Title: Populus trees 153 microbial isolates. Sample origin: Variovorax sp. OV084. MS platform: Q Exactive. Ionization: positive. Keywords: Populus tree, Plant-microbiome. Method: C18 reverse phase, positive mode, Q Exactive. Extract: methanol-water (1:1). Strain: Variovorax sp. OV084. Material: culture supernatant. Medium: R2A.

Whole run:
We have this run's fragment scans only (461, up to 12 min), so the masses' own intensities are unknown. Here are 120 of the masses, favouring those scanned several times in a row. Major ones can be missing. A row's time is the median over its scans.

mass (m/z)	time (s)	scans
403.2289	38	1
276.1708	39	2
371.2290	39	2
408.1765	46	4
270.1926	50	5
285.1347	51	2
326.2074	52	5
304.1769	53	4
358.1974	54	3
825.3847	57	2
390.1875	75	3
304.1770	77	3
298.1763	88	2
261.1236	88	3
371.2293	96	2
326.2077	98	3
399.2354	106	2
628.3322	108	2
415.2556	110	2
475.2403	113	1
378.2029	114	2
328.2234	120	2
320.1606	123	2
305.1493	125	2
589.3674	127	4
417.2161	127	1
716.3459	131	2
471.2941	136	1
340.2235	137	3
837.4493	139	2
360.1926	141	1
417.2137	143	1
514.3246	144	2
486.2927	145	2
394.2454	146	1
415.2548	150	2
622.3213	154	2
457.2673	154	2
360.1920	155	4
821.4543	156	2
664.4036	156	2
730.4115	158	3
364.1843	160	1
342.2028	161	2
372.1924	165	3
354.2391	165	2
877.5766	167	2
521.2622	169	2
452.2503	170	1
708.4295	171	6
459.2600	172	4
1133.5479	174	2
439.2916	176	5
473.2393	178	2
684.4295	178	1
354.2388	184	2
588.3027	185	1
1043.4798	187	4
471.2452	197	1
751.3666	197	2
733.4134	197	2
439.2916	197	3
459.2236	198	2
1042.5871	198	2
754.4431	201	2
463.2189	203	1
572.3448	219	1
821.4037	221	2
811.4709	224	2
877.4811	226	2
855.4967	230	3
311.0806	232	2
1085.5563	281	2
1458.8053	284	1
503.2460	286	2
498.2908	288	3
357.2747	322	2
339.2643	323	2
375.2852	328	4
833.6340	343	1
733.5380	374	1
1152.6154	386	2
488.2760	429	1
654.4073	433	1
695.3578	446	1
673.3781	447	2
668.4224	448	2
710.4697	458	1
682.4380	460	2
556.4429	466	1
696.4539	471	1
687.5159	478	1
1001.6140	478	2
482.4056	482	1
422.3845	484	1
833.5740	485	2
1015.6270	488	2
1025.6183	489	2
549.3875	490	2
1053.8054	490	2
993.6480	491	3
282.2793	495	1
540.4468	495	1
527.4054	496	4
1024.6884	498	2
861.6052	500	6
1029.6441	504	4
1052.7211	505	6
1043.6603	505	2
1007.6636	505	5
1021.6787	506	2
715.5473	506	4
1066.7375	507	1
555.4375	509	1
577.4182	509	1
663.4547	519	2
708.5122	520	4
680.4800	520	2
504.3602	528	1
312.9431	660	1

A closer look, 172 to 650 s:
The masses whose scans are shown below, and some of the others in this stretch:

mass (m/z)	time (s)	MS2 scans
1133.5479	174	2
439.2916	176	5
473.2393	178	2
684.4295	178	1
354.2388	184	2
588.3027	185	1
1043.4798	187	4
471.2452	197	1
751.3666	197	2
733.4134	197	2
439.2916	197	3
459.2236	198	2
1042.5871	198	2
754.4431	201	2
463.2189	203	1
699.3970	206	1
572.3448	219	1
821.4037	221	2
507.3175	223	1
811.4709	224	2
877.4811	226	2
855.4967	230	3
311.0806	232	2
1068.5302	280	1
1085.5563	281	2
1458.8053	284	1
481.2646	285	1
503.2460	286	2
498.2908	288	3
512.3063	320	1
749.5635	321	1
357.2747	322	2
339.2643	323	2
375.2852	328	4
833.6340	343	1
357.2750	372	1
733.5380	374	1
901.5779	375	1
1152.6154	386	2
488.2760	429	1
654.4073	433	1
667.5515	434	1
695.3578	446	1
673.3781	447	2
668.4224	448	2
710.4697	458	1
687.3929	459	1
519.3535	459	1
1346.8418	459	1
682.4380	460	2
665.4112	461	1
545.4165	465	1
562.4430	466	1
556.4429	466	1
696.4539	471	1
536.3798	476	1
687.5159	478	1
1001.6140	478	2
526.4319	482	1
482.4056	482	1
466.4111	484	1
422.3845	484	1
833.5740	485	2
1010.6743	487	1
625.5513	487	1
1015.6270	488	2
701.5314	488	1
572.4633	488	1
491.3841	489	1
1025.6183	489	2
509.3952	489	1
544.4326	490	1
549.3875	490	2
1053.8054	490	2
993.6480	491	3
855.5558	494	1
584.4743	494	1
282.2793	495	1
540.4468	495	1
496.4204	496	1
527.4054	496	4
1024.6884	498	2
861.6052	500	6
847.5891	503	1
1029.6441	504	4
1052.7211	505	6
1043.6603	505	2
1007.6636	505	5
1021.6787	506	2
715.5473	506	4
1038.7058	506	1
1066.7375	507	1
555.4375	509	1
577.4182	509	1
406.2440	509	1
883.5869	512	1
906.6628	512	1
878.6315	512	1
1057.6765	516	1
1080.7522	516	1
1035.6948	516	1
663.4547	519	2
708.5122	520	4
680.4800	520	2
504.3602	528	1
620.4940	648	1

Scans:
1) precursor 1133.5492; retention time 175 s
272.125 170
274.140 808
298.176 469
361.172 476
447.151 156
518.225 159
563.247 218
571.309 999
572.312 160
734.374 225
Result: Formula: undetermined. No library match.

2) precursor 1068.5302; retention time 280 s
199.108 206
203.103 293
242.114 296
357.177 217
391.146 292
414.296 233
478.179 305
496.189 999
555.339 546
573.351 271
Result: Tentative composition C56H74N7O14+. This ion alone may not settle the call.
Assigned peaks:
  199.108: C9H15N2O3+
  203.103: C8H15N2O4+
  242.114: C10H16N3O4+

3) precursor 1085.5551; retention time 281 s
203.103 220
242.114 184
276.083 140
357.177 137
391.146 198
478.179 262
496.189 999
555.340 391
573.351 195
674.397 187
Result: Formula: undetermined. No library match.

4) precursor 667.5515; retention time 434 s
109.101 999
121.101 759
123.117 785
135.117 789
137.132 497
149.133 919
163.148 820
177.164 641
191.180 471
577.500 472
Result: Tentative formulas, best first: C40H75O7+ 0.88. The first would be C40H74O7 as [M+H]+. Assuming C40H75O7+: fragments: 577.500 C40H65O2+, 191.180 C14H23+, 177.164 C13H21+, 163.148 C12H19+, 149.133 C11H17+, 137.132 C10H17+, 135.117 C10H15+, 123.117 C9H15+, 121.101 C9H13+, 109.101 C8H13+. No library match.

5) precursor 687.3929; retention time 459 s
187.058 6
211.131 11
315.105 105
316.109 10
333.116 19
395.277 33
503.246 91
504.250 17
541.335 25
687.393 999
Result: C33H60NaO13+; most likely C33H60O13 as [M+Na]+. No structure assigned. Likely class: Fatty Acyls.
Chance of each structure for C33H60O13 [M+Na]+:
  CCCCCCCCC(CC(=O)O)OC(=O)CC(CCCCCCC)OC1OC(C)C(O)C(O)C1OC1OC(C)C(O)C(O)C1O (in silico) 0.14
  CCCCCCCC(CC(=O)OC)OC(=O)CC(CCCCCCC)OC1OC(C)C(O)C(O)C1OC1OC(C)C(O)C(O)C1O (in silico) 0.05
  other 0.81
Assigned peaks:
  187.058: C6H12NaO5+
  211.131: C10H20NaO3+
  315.105: C12H20NaO8+
  333.116: C12H22NaO9+
  395.277: C21H40NaO5+
  503.246: C22H40NaO11+
  541.335: C27H50NaO9+
  687.393: C33H60NaO13+ (precursor)

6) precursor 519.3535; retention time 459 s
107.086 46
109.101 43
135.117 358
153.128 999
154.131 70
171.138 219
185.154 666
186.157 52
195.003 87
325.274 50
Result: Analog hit: Rha-C10-C10 | CCCCCCCC(CC(=O)O)OC(=O)CC(CCCCCCC)OC1OC(C)C(O)C(O)C1O | [M+H]+ | delta +14.0157 | +CH2. 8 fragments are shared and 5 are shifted. Likely C27H50O9, observed as [M+H]+. Reads as one more CH2 (methylated form or homolog). The scaffold is a hypothesis.
Assigned peaks:
  107.086: C8H11+
  109.101: C8H13+
  135.117: C10H15+
  153.128: C10H17O+
  171.138: C10H19O2+
  185.154: C11H21O2+

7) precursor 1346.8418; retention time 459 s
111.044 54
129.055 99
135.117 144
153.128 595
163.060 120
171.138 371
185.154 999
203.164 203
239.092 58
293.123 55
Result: C66H124NO26+; most likely C33H60O13 as [2M+NH4]+. No structure assigned. Likely class: Fatty Acyls. This ion alone may not settle the call.
Assigned peaks:
  111.044: C6H7O2+
  129.055: C6H9O3+
  135.117: C10H15+
  153.128: C10H17O+
  163.060: C6H11O5+
  171.138: C10H19O2+
  185.154: C11H21O2+
  203.164: C11H23O3+
  239.092: C12H15O5+
  293.123: C12H21O8+

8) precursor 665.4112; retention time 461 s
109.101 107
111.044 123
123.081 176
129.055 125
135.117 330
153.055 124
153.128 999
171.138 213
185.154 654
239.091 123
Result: Comes out with scan 5, and the two masses fit one molecule, C33H60O13, as [M+Na]+ there and [M+H]+ here. That would make the ion C33H61O13+.
Assigned peaks:
  109.101: C8H13+
  111.044: C6H7O2+
  123.081: C8H11O+
  129.055: C6H9O3+
  135.117: C10H15+
  153.055: C8H9O3+
  153.128: C10H17O+
  171.138: C10H19O2+
  185.154: C11H21O2+
  239.091: C12H15O5+

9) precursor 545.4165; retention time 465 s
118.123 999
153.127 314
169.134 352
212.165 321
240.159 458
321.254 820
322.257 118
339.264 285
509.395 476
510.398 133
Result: C29H57N2O7+; most likely C29H56N2O7 as [M+H]+. No structure assigned.
Assigned peaks:
  118.123: C6H16NO+
  153.127: C10H17O+
  169.134: C9H17N2O+
  212.165: C12H22NO2+
  240.159: C13H22NO3+
  339.264: C19H35N2O3+
  509.395: C29H53N2O5+

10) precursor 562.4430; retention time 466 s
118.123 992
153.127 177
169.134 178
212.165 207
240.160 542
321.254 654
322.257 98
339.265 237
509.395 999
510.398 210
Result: Elutes with scan 9, and the two masses fit one molecule, C29H56N2O7, as [M+H]+ there and [M+NH4]+ here. That would make the ion C29H60N3O7+.
Assigned peaks:
  118.123: C6H16NO+
  153.127: C10H17O+
  169.134: C9H17N2O+
  212.165: C12H22NO2+
  240.160: C13H22NO3+
  509.395: C29H53N2O5+

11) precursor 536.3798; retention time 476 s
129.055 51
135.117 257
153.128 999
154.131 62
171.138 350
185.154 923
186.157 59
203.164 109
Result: C27H54NO9+; most likely C27H50O9 as [M+NH4]+. No structure assigned. Likely class: Fatty Acyls.
Assigned peaks:
  129.055: C6H9O3+
  135.117: C10H15+
  153.128: C10H17O+
  171.138: C10H19O2+
  185.154: C11H21O2+
  203.164: C11H23O3+

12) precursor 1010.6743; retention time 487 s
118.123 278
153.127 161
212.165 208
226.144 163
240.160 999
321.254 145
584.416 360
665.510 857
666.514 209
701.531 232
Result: Low-mass fragments fit 153.127 C10H17O+, 118.123 C6H16NO+. Formula: undetermined. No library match.

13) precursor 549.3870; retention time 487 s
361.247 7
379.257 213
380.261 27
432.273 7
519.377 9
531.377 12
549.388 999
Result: Tentative composition C29H54N2NaO6+. Likely class: Carboxylic acids and derivatives.
Assigned peaks:
  379.257: C19H36N2NaO4+
  519.377: C28H52N2NaO5+
  531.377: C29H52N2NaO5+
  549.388: C29H54N2NaO6+ (precursor)

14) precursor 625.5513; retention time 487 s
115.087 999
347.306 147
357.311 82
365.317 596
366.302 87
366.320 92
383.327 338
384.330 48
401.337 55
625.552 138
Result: C37H73N2O5+; most likely C37H72N2O5 as [M+H]+. No structure assigned. Likely class: Carboxylic acids and derivatives.
Chance of each structure for C37H72N2O5 [M+H]+:
  Ornithine-containing lipid, CC(C)CCCCCCCCCCCC(=O)OC(CCCCCCCCCCCC(C)C)CC(=O)NC(CCCN)C(=O)O 0.13
  other 0.87
Assigned peaks:
  115.087: C5H11N2O+
  357.311: C20H41N2O3+
  365.317: C22H41N2O2+
  366.302: C22H40NO3+
  383.327: C22H43N2O3+
  401.337: C22H45N2O4+
  625.552: C37H73N2O5+ (precursor)

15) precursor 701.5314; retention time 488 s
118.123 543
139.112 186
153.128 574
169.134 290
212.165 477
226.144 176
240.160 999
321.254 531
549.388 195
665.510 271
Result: Losses from the precursor: 2 H2O to 665.510. Low-mass fragments fit 169.134 C9H17N2O+, 153.128 C10H17O+, 139.112 C9H15O+, 118.123 C6H16NO+. Tentative formulas, best first: C38H73N2O9+ 0.18. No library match.

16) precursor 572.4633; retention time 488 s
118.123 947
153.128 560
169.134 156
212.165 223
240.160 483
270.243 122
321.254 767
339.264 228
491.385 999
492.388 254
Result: Tentative composition C31H62N3O6+.
Assigned peaks:
  118.123: C6H16NO+
  153.128: C10H17O+
  169.134: C9H17N2O+
  212.165: C12H22NO2+
  240.160: C13H22NO3+
  270.243: C16H32NO2+
  339.264: C19H35N2O3+
  491.385: C29H51N2O4+

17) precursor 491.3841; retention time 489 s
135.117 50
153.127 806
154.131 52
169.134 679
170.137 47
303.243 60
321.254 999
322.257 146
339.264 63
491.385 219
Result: The ion is C29H51N2O4+. This ion alone may not settle the call.
Assigned peaks:
  135.117: C10H15+
  153.127: C10H17O+
  169.134: C9H17N2O+
  303.243: C19H31N2O+
  321.254: C19H33N2O2+
  339.264: C19H35N2O3+
  491.385: C29H51N2O4+ (precursor)

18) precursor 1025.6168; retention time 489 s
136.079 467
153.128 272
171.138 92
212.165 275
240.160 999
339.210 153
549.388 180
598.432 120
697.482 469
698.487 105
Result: Low-mass fragments fit 171.138 C10H19O2+, 153.128 C10H17O+. Formula: undetermined. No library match.

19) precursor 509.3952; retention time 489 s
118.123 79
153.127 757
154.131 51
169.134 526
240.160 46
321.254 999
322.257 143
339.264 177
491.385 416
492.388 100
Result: The ion is C29H53N2O5+.
Assigned peaks:
  118.123: C6H16NO+
  153.127: C10H17O+
  169.134: C9H17N2O+
  240.160: C13H22NO3+
  321.254: C19H33N2O2+
  339.264: C19H35N2O3+
  491.385: C29H51N2O4+

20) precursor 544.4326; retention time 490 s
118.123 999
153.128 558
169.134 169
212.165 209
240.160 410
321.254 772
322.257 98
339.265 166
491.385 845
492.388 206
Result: The ion is C29H58N3O6+. This ion alone may not settle the call.
Assigned peaks:
  118.123: C6H16NO+
  153.128: C10H17O+
  169.134: C9H17N2O+
  212.165: C12H22NO2+
  240.160: C13H22NO3+
  339.265: C19H35N2O3+
  491.385: C29H51N2O4+

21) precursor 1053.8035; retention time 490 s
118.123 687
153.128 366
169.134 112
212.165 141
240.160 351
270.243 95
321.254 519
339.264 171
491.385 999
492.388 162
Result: The ion is C58H109N4O12+. Likely class: Carboxylic acids and derivatives.
Assigned peaks:
  118.123: C6H16NO+
  153.128: C10H17O+
  169.134: C9H17N2O+
  212.165: C12H22NO2+
  240.160: C13H22NO3+
  270.243: C16H32NO2+
  321.254: C19H33N2O2+
  339.264: C19H35N2O3+
  491.385: C29H51N2O4+

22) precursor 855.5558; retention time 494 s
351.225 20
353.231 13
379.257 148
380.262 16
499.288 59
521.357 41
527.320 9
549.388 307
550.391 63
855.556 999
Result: C43H80N2NaO13+; most likely C43H80N2O13 as [M+Na]+. No structure assigned. This ion alone may not settle the call.
Assigned peaks:
  351.225: C17H32N2NaO4+
  353.231: C18H34NaO5+
  379.257: C19H36N2NaO4+
  521.357: C27H50N2NaO6+
  549.388: C29H54N2NaO6+
  855.556: C43H80N2NaO13+ (precursor)

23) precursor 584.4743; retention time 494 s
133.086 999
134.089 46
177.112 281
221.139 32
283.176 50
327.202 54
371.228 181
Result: Tentative composition C30H66NO9+.
Chance of each structure for C30H62O9 [M+NH4]+:
  CCCCCCCCCCCCCCOCCOCCOCCOCCOCCOCCOCCOCCO 0.47
  other 0.53
Assigned peaks:
  133.086: C6H13O3+
  177.112: C8H17O4+
  283.176: C12H27O7+
  327.202: C14H31O8+
  371.228: C16H35O9+

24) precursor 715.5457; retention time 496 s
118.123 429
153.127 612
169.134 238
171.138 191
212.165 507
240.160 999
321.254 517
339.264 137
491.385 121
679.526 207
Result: C39H75N2O9+; most likely C39H74N2O9 as [M+H]+. No structure assigned.
Assigned peaks:
  118.123: C6H16NO+
  153.127: C10H17O+
  169.134: C9H17N2O+
  171.138: C10H19O2+
  212.165: C12H22NO2+
  240.160: C13H22NO3+
  321.254: C19H33N2O2+
  339.264: C19H35N2O3+
  679.526: C39H71N2O7+

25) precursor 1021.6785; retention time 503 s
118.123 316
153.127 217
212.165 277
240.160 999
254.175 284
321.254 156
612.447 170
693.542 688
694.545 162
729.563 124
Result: Tentative composition C52H97N2O17+.
Assigned peaks:
  118.123: C6H16NO+
  153.127: C10H17O+
  212.165: C12H22NO2+
  240.160: C13H22NO3+
  254.175: C14H24NO3+
  321.254: C19H33N2O2+
  612.447: C34H62NO8+
  693.542: C40H73N2O7+
  729.563: C40H77N2O9+

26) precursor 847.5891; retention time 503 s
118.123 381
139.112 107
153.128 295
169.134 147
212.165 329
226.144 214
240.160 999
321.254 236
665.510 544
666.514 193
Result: C44H83N2O13+; most likely C44H82N2O13 as [M+H]+. No structure assigned.
Assigned peaks:
  118.123: C6H16NO+
  139.112: C9H15O+
  153.128: C10H17O+
  169.134: C9H17N2O+
  212.165: C12H22NO2+
  226.144: C12H20NO3+
  240.160: C13H22NO3+
  321.254: C19H33N2O2+
  665.510: C38H69N2O7+

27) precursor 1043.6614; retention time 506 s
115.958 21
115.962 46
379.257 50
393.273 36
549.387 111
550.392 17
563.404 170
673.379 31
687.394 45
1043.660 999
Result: Tentative composition C52H96N2NaO17+. This ion alone may not settle the call.

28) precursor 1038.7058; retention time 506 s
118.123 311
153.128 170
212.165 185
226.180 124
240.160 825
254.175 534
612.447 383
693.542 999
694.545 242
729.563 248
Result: Tentative composition C52H100N3O17+. This ion alone may not settle the call.
Assigned peaks:
  118.123: C6H16NO+
  153.128: C10H17O+
  212.165: C12H22NO2+
  226.180: C13H24NO2+
  240.160: C13H22NO3+
  254.175: C14H24NO3+
  612.447: C34H62NO8+
  693.542: C40H73N2O7+
  729.563: C40H77N2O9+

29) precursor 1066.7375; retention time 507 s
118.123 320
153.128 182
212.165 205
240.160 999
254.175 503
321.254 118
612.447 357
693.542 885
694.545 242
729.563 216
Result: Low-mass fragments fit 153.128 C10H17O+, 118.123 C6H16NO+. Formula: undetermined. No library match.

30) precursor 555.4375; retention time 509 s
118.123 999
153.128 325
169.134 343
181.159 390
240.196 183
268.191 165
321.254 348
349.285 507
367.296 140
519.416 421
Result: C31H59N2O6+; most likely C31H58N2O6 as [M+H]+. No structure assigned. Likely class: Carboxylic acids and derivatives.
Assigned peaks:
  118.123: C6H16NO+
  153.128: C10H17O+
  169.134: C9H17N2O+
  181.159: C12H21O+
  240.196: C14H26NO2+
  268.191: C15H26NO3+
  321.254: C19H33N2O2+
  349.285: C21H37N2O2+
  367.296: C21H39N2O3+
  519.416: C31H55N2O4+

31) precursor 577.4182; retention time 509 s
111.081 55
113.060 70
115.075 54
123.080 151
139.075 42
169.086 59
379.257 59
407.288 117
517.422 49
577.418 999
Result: Appears at about the same time as scan 30, and together they fit one molecule, C31H58N2O6, as [M+H]+ there and [M+Na]+ here. So this ion is probably C31H58N2NaO6+.
Assigned peaks:
  111.081: C7H11O+
  113.060: C6H9O2+
  115.075: C6H11O2+
  123.080: C8H11O+
  139.075: C8H11O2+
  169.086: C9H13O3+
  379.257: C19H36N2NaO4+
  407.288: C21H40N2NaO4+
  577.418: C31H58N2NaO6+ (precursor)

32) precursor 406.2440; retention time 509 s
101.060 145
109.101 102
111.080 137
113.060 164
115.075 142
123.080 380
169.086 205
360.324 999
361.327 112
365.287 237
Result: Tentative composition C19H36NO8+. The call may need more than this one scan.

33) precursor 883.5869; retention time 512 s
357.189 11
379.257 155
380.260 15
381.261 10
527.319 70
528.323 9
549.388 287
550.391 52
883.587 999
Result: Tentatively CCCCCCCC(CC(=O)NC(CO)C(=O)NC(CO)CC(C)C)OC(=O)CC(CCCCCCC)OC(=O)CC(CCCCCCC)OC1OC(C)C(O)C(O)C1O or a related isomer (C45H84N2O13, [M+Na]+).
Chance of each structure for C45H84N2O13 [M+Na]+:
  CCCCCCCC(CC(=O)NC(CO)C(=O)NC(CO)CC(C)C)OC(=O)CC(CCCCCCC)OC(=O)CC(CCCCCCC)OC1OC(C)C(O)C(O)C1O 0.26
  other 0.74
Assigned peaks:
  379.257: C19H36N2NaO4+
  549.388: C29H54N2NaO6+
  883.587: C45H84N2NaO13+ (precursor)

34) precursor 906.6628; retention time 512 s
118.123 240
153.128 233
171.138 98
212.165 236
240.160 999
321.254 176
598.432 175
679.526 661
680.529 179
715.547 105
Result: Low-mass fragments fit 171.138 C10H19O2+, 153.128 C10H17O+, 118.123 C6H16NO+. Formula: undetermined. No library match.

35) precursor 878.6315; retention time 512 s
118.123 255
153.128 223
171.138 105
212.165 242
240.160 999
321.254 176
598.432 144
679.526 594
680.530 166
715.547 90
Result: Appears at about the same time as scan 33, and the two masses fit one molecule, C45H84N2O13, as [M+Na]+ there and [M+NH4]+ here. Tentatively CCCCCCCC(CC(=O)NC(CO)C(=O)NC(CO)CC(C)C)OC(=O)CC(CCCCCCC)OC(=O)CC(CCCCCCC)OC1OC(C)C(O)C(O)C1O or a related isomer (C45H84N2O13, [M+NH4]+).
Chance of each structure for C45H84N2O13 [M+NH4]+:
  CCCCCCCC(CC(=O)NC(CO)C(=O)NC(CO)CC(C)C)OC(=O)CC(CCCCCCC)OC(=O)CC(CCCCCCC)OC1OC(C)C(O)C(O)C1O 0.14
  other 0.86
Assigned peaks:
  118.123: C6H16NO+
  153.128: C10H17O+
  171.138: C10H19O2+
  212.165: C12H22NO2+
  240.160: C13H22NO3+
  321.254: C19H33N2O2+
  598.432: C33H60NO8+
  715.547: C39H75N2O9+

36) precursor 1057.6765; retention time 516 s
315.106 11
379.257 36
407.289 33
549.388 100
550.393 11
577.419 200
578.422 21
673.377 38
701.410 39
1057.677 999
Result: Tentative composition C53H98N2NaO17+. This ion alone may not settle the call.

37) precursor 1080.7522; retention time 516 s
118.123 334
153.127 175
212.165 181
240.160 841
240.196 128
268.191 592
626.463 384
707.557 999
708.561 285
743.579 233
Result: Low-mass fragments fit 153.127 C10H17O+, 118.123 C6H16NO+. Formula: undetermined. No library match.

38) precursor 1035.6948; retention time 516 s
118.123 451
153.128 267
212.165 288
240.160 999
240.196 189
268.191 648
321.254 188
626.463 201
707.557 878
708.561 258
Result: C53H99N2O17+; most likely C53H98N2O17 as [M+H]+. No structure assigned.
Assigned peaks:
  118.123: C6H16NO+
  153.128: C10H17O+
  212.165: C12H22NO2+
  240.160: C13H22NO3+
  240.196: C14H26NO2+
  268.191: C15H26NO3+
  321.254: C19H33N2O2+
  626.463: C35H64NO8+
  707.557: C41H75N2O7+

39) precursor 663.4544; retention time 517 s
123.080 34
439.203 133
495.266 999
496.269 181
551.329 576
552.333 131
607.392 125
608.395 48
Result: [M+H]+ of C42H63O4P, probably Tris(2,4-di-tert-butylphenyl)phosphate, CC(C)(C)c1ccc(OP(=O)(Oc2ccc(C(C)(C)C)cc2C(C)(C)C)Oc2ccc(C(C)(C)C)cc2C(C)(C)C)c(C(C)(C)C)c1. Likely class: Organic phosphoric acids and derivatives.
Chance of each structure for C42H63O4P [M+H]+:
  Tris(2,4-di-tert-butylphenyl)phosphate, CC(C)(C)c1ccc(OP(=O)(Oc2ccc(C(C)(C)C)cc2C(C)(C)C)Oc2ccc(C(C)(C)C)cc2C(C)(C)C)c(C(C)(C)C)c1 0.83
  other 0.17
Assigned peaks:
  439.203: C26H32O4P+
  495.266: C30H40O4P+
  551.329: C34H48O4P+
  607.392: C38H56O4P+

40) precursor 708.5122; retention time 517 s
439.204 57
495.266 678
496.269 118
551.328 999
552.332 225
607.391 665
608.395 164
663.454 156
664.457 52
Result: Losses from the precursor: C2H7N to 663.454. Tentative formulas, best first: C44H71NO4P+ 0.16. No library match.

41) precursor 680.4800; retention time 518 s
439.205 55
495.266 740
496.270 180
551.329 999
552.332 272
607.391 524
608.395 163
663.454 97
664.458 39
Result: Comes out with scan 39, and together they fit one molecule, C42H63O4P, as [M+H]+ there and [M+NH4]+ here. [M+NH4]+ of C42H63O4P, probably Tris(2,4-di-tert-butylphenyl)phosphate, CC(C)(C)c1ccc(OP(=O)(Oc2ccc(C(C)(C)C)cc2C(C)(C)C)Oc2ccc(C(C)(C)C)cc2C(C)(C)C)c(C(C)(C)C)c1. Likely class: Organic phosphoric acids and derivatives.
Chance of each structure for C42H63O4P [M+NH4]+:
  Tris(2,4-di-tert-butylphenyl)phosphate, CC(C)(C)c1ccc(OP(=O)(Oc2ccc(C(C)(C)C)cc2C(C)(C)C)Oc2ccc(C(C)(C)C)cc2C(C)(C)C)c(C(C)(C)C)c1 0.80
  other 0.20
Assigned peaks:
  439.205: C26H32O4P+
  495.266: C30H40O4P+
  551.329: C34H48O4P+
  607.391: C38H56O4P+
  663.454: C42H64O4P+

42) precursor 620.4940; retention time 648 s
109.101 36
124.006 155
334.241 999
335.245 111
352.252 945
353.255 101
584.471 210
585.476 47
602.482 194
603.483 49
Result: C34H70NO6S+; most likely C34H69NO6S as [M+H]+. No structure assigned.
Chance of each structure for C34H69NO6S [M+H]+:
  Sulfobacin A, CC(C)CCCCCCCCCCCC(O)CC(=O)NC(CS(=O)(=O)O)C(O)CCCCCCCCCCCC(C)C 0.30
  CCCCCCCCCCCCCCCC(O)C(=O)NC(CS(=O)(=O)O)C(O)CCCCCCCCCCCCCC 0.08
  other 0.62
Assigned peaks:
  124.006: C2H6NO3S+
  334.241: C17H36NO3S+
  352.252: C17H38NO4S+
  584.471: C34H66NO4S+
  602.482: C34H68NO5S+

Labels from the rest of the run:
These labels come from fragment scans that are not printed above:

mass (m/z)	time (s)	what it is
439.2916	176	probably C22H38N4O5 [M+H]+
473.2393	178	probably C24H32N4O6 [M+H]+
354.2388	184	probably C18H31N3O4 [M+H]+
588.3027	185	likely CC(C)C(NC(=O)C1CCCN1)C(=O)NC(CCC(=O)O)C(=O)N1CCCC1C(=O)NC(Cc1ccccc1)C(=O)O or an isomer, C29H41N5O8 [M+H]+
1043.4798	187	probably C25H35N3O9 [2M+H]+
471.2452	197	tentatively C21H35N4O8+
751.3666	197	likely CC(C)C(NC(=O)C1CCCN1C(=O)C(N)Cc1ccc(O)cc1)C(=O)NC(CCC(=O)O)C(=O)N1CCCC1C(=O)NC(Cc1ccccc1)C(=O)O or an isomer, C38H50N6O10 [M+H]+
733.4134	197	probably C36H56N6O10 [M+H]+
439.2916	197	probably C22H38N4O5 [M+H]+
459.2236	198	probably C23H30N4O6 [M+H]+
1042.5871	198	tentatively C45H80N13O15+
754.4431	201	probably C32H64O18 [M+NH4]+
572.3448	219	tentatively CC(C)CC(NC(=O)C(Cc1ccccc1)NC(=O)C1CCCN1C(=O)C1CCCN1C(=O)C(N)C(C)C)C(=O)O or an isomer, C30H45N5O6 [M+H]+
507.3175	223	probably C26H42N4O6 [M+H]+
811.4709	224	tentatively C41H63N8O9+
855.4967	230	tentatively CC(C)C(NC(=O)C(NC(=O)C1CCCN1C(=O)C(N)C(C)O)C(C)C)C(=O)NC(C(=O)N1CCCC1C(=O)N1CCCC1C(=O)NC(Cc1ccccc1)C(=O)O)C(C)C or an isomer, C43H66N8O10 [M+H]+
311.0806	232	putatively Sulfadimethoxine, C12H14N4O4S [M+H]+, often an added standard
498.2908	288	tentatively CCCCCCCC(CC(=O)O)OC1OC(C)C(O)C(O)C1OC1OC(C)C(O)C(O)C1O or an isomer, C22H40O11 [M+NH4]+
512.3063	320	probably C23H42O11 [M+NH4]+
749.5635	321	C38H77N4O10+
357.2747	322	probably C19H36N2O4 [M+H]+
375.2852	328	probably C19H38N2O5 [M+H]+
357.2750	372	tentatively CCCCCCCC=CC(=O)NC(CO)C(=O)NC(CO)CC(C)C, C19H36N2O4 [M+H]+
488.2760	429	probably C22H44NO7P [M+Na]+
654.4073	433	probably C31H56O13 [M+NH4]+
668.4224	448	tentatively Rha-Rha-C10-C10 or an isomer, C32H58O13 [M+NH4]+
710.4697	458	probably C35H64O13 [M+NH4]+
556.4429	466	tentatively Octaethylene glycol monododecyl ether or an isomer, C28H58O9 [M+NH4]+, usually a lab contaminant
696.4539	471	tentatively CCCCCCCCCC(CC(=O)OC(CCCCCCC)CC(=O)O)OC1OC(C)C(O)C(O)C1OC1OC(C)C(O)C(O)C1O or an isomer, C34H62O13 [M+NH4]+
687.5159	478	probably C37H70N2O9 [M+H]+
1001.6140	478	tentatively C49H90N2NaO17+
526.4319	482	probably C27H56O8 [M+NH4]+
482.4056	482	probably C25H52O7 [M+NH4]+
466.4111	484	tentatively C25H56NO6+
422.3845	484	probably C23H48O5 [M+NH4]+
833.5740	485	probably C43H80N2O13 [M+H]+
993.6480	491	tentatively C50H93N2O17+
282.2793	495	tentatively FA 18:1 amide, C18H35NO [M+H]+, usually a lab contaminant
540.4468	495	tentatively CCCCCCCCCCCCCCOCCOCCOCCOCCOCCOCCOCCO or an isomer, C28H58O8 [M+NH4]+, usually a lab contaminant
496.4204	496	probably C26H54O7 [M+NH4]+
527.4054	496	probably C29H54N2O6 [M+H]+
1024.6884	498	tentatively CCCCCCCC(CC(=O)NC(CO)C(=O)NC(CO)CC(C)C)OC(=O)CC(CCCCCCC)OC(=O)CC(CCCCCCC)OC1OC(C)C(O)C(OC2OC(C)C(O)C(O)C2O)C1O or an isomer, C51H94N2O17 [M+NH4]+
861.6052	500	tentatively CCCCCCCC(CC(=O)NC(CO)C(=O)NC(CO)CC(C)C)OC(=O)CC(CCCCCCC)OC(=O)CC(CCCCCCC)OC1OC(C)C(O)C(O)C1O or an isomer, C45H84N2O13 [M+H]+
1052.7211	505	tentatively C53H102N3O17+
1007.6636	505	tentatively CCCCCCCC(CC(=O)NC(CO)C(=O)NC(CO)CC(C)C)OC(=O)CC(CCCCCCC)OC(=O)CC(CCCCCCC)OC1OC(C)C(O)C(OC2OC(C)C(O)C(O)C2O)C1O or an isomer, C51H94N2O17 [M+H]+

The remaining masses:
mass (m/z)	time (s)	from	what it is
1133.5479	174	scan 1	not assigned
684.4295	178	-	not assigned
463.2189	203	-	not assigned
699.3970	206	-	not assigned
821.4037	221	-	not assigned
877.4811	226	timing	probably [M+Na]+ of the molecule that gives 855.4967 (C43H66N8O10)
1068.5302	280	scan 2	tentatively C56H74N7O14+
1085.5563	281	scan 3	not assigned
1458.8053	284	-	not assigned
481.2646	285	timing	probably [M+H]+ of the molecule that gives 498.2908 (C22H40O11)
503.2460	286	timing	probably [M+Na]+ of the molecule that gives 498.2908 (C22H40O11)
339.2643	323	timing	probably [M+H-H2O]+ of the molecule that gives 357.2747 (C19H36N2O4)
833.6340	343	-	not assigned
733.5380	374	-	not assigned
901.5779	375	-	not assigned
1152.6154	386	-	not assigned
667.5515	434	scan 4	not assigned
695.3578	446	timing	probably [M+2Na-H]+ of the molecule that gives 668.4224 (tentatively Rha-Rha-C10-C10 or an isomer)
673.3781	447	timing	probably [M+Na]+ of the molecule that gives 668.4224 (tentatively Rha-Rha-C10-C10 or an isomer)
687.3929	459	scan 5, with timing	probably [M+Na]+ of the molecule that gives 665.4112 (C33H60O13)
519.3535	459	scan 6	probably C27H50O9 [M+H]+
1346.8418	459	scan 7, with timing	probably [2M+NH4]+ of the molecule that gives 665.4112 (C33H60O13)
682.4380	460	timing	probably [M+NH4]+ of the molecule that gives 665.4112 (C33H60O13)
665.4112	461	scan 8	probably C33H60O13 [M+H]+
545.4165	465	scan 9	probably C29H56N2O7 [M+H]+
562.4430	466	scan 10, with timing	probably [M+NH4]+ of the molecule that gives 545.4165 (C29H56N2O7)
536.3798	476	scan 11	probably C27H50O9 [M+NH4]+
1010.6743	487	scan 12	not assigned
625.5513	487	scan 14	probably C37H72N2O5 [M+H]+
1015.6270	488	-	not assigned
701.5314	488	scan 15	not assigned
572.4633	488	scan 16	tentatively C31H62N3O6+
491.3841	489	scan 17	probably C29H51N2O4+
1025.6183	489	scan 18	not assigned
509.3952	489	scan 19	C29H53N2O5+
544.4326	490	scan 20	probably C29H58N3O6+
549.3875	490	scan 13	tentatively C29H54N2NaO6+
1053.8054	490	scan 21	C58H109N4O12+
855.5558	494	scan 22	probably C43H80N2O13 [M+Na]+
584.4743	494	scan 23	tentatively C30H66NO9+
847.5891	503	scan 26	probably C44H82N2O13 [M+H]+
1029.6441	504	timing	probably [M+Na]+ of the molecule that gives 1007.6636 (C51H94N2O17)
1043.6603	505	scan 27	tentatively C52H96N2NaO17+
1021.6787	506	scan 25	tentatively C52H97N2O17+
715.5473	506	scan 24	probably C39H74N2O9 [M+H]+
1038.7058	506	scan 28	tentatively C52H100N3O17+
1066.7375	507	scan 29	not assigned
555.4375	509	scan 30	probably C31H58N2O6 [M+H]+
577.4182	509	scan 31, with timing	probably [M+Na]+ of the molecule that gives 555.4375 (C31H58N2O6)
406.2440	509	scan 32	tentatively C19H36NO8+
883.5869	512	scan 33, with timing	probably [M+Na]+ of the molecule that gives 878.6315 (C45H84N2O13)
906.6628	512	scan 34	not assigned
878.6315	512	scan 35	tentatively CCCCCCCC(CC(=O)NC(CO)C(=O)NC(CO)CC(C)C)OC(=O)CC(CCCCCCC)OC(=O)CC(CCCCCCC)OC1OC(C)C(O)C(O)C1O or an isomer, C45H84N2O13 [M+NH4]+
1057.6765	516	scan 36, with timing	probably [M+Na]+ of the molecule that gives 1035.6948 (C53H98N2O17)
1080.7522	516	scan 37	not assigned
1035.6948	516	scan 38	probably C53H98N2O17 [M+H]+
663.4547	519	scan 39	likely Tris(2,4-di-tert-butylphenyl)phosphate, C42H63O4P [M+H]+, usually a lab contaminant
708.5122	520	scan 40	not assigned
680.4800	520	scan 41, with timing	probably [M+NH4]+ of the molecule that gives 663.4547 (likely Tris(2,4-di-tert-butylphenyl)phosphate), usually a lab contaminant
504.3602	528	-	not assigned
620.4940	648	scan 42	probably C34H69NO6S [M+H]+

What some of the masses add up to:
- At 230 s, 2 masses probably come from one molecule, tentatively CC(C)C(NC(=O)C(NC(=O)C1CCCN1C(=O)C(N)C(C)O)C(C)C)C(=O)NC(C(=O)N1CCCC1C(=O)N1CCCC1C(=O)NC(Cc1ccccc1)C(=O)O)C(C)C or an isomer (C43H66N8O10): 855.4967 [M+H]+ and 877.4811 [M+Na]+.
- At 288 s, 3 masses probably come from one molecule, tentatively CCCCCCCC(CC(=O)O)OC1OC(C)C(O)C(O)C1OC1OC(C)C(O)C(O)C1O or an isomer (C22H40O11): 498.2908 [M+NH4]+, 481.2646 [M+H]+ and 503.2460 [M+Na]+.
- At 322 s, 2 masses probably come from one molecule, C19H36N2O4: 357.2747 [M+H]+ and 339.2643 [M+H-H2O]+.
- At 448 s, 3 masses probably come from one molecule, tentatively Rha-Rha-C10-C10 or an isomer (C32H58O13): 668.4224 [M+NH4]+, 673.3781 [M+Na]+ and 695.3578 [M+2Na-H]+.
- At 461 s, 4 masses probably come from one molecule, C33H60O13: 665.4112 [M+H]+, 687.3929 [M+Na]+, 682.4380 [M+NH4]+ and 1346.8418 [2M+NH4]+.
- At 465 s, 2 masses probably come from one molecule, C29H56N2O7: 545.4165 [M+H]+ and 562.4430 [M+NH4]+.
- At 505 s, 2 masses probably come from one molecule, tentatively CCCCCCCC(CC(=O)NC(CO)C(=O)NC(CO)CC(C)C)OC(=O)CC(CCCCCCC)OC(=O)CC(CCCCCCC)OC1OC(C)C(O)C(OC2OC(C)C(O)C(O)C2O)C1O or an isomer (C51H94N2O17): 1007.6636 [M+H]+ and 1029.6441 [M+Na]+.
- At 509 s, 2 masses probably come from one molecule, C31H58N2O6: 555.4375 [M+H]+ and 577.4182 [M+Na]+.
- At 512 s, 2 masses probably come from one molecule, tentatively CCCCCCCC(CC(=O)NC(CO)C(=O)NC(CO)CC(C)C)OC(=O)CC(CCCCCCC)OC(=O)CC(CCCCCCC)OC1OC(C)C(O)C(O)C1O or an isomer (C45H84N2O13): 878.6315 [M+NH4]+ and 883.5869 [M+Na]+.
- At 516 s, 2 masses probably come from one molecule, C53H98N2O17: 1035.6948 [M+H]+ and 1057.6765 [M+Na]+.
- At 519 s, 2 masses probably come from one molecule, likely Tris(2,4-di-tert-butylphenyl)phosphate (C42H63O4P), usually a lab contaminant: 663.4547 [M+H]+ and 680.4800 [M+NH4]+.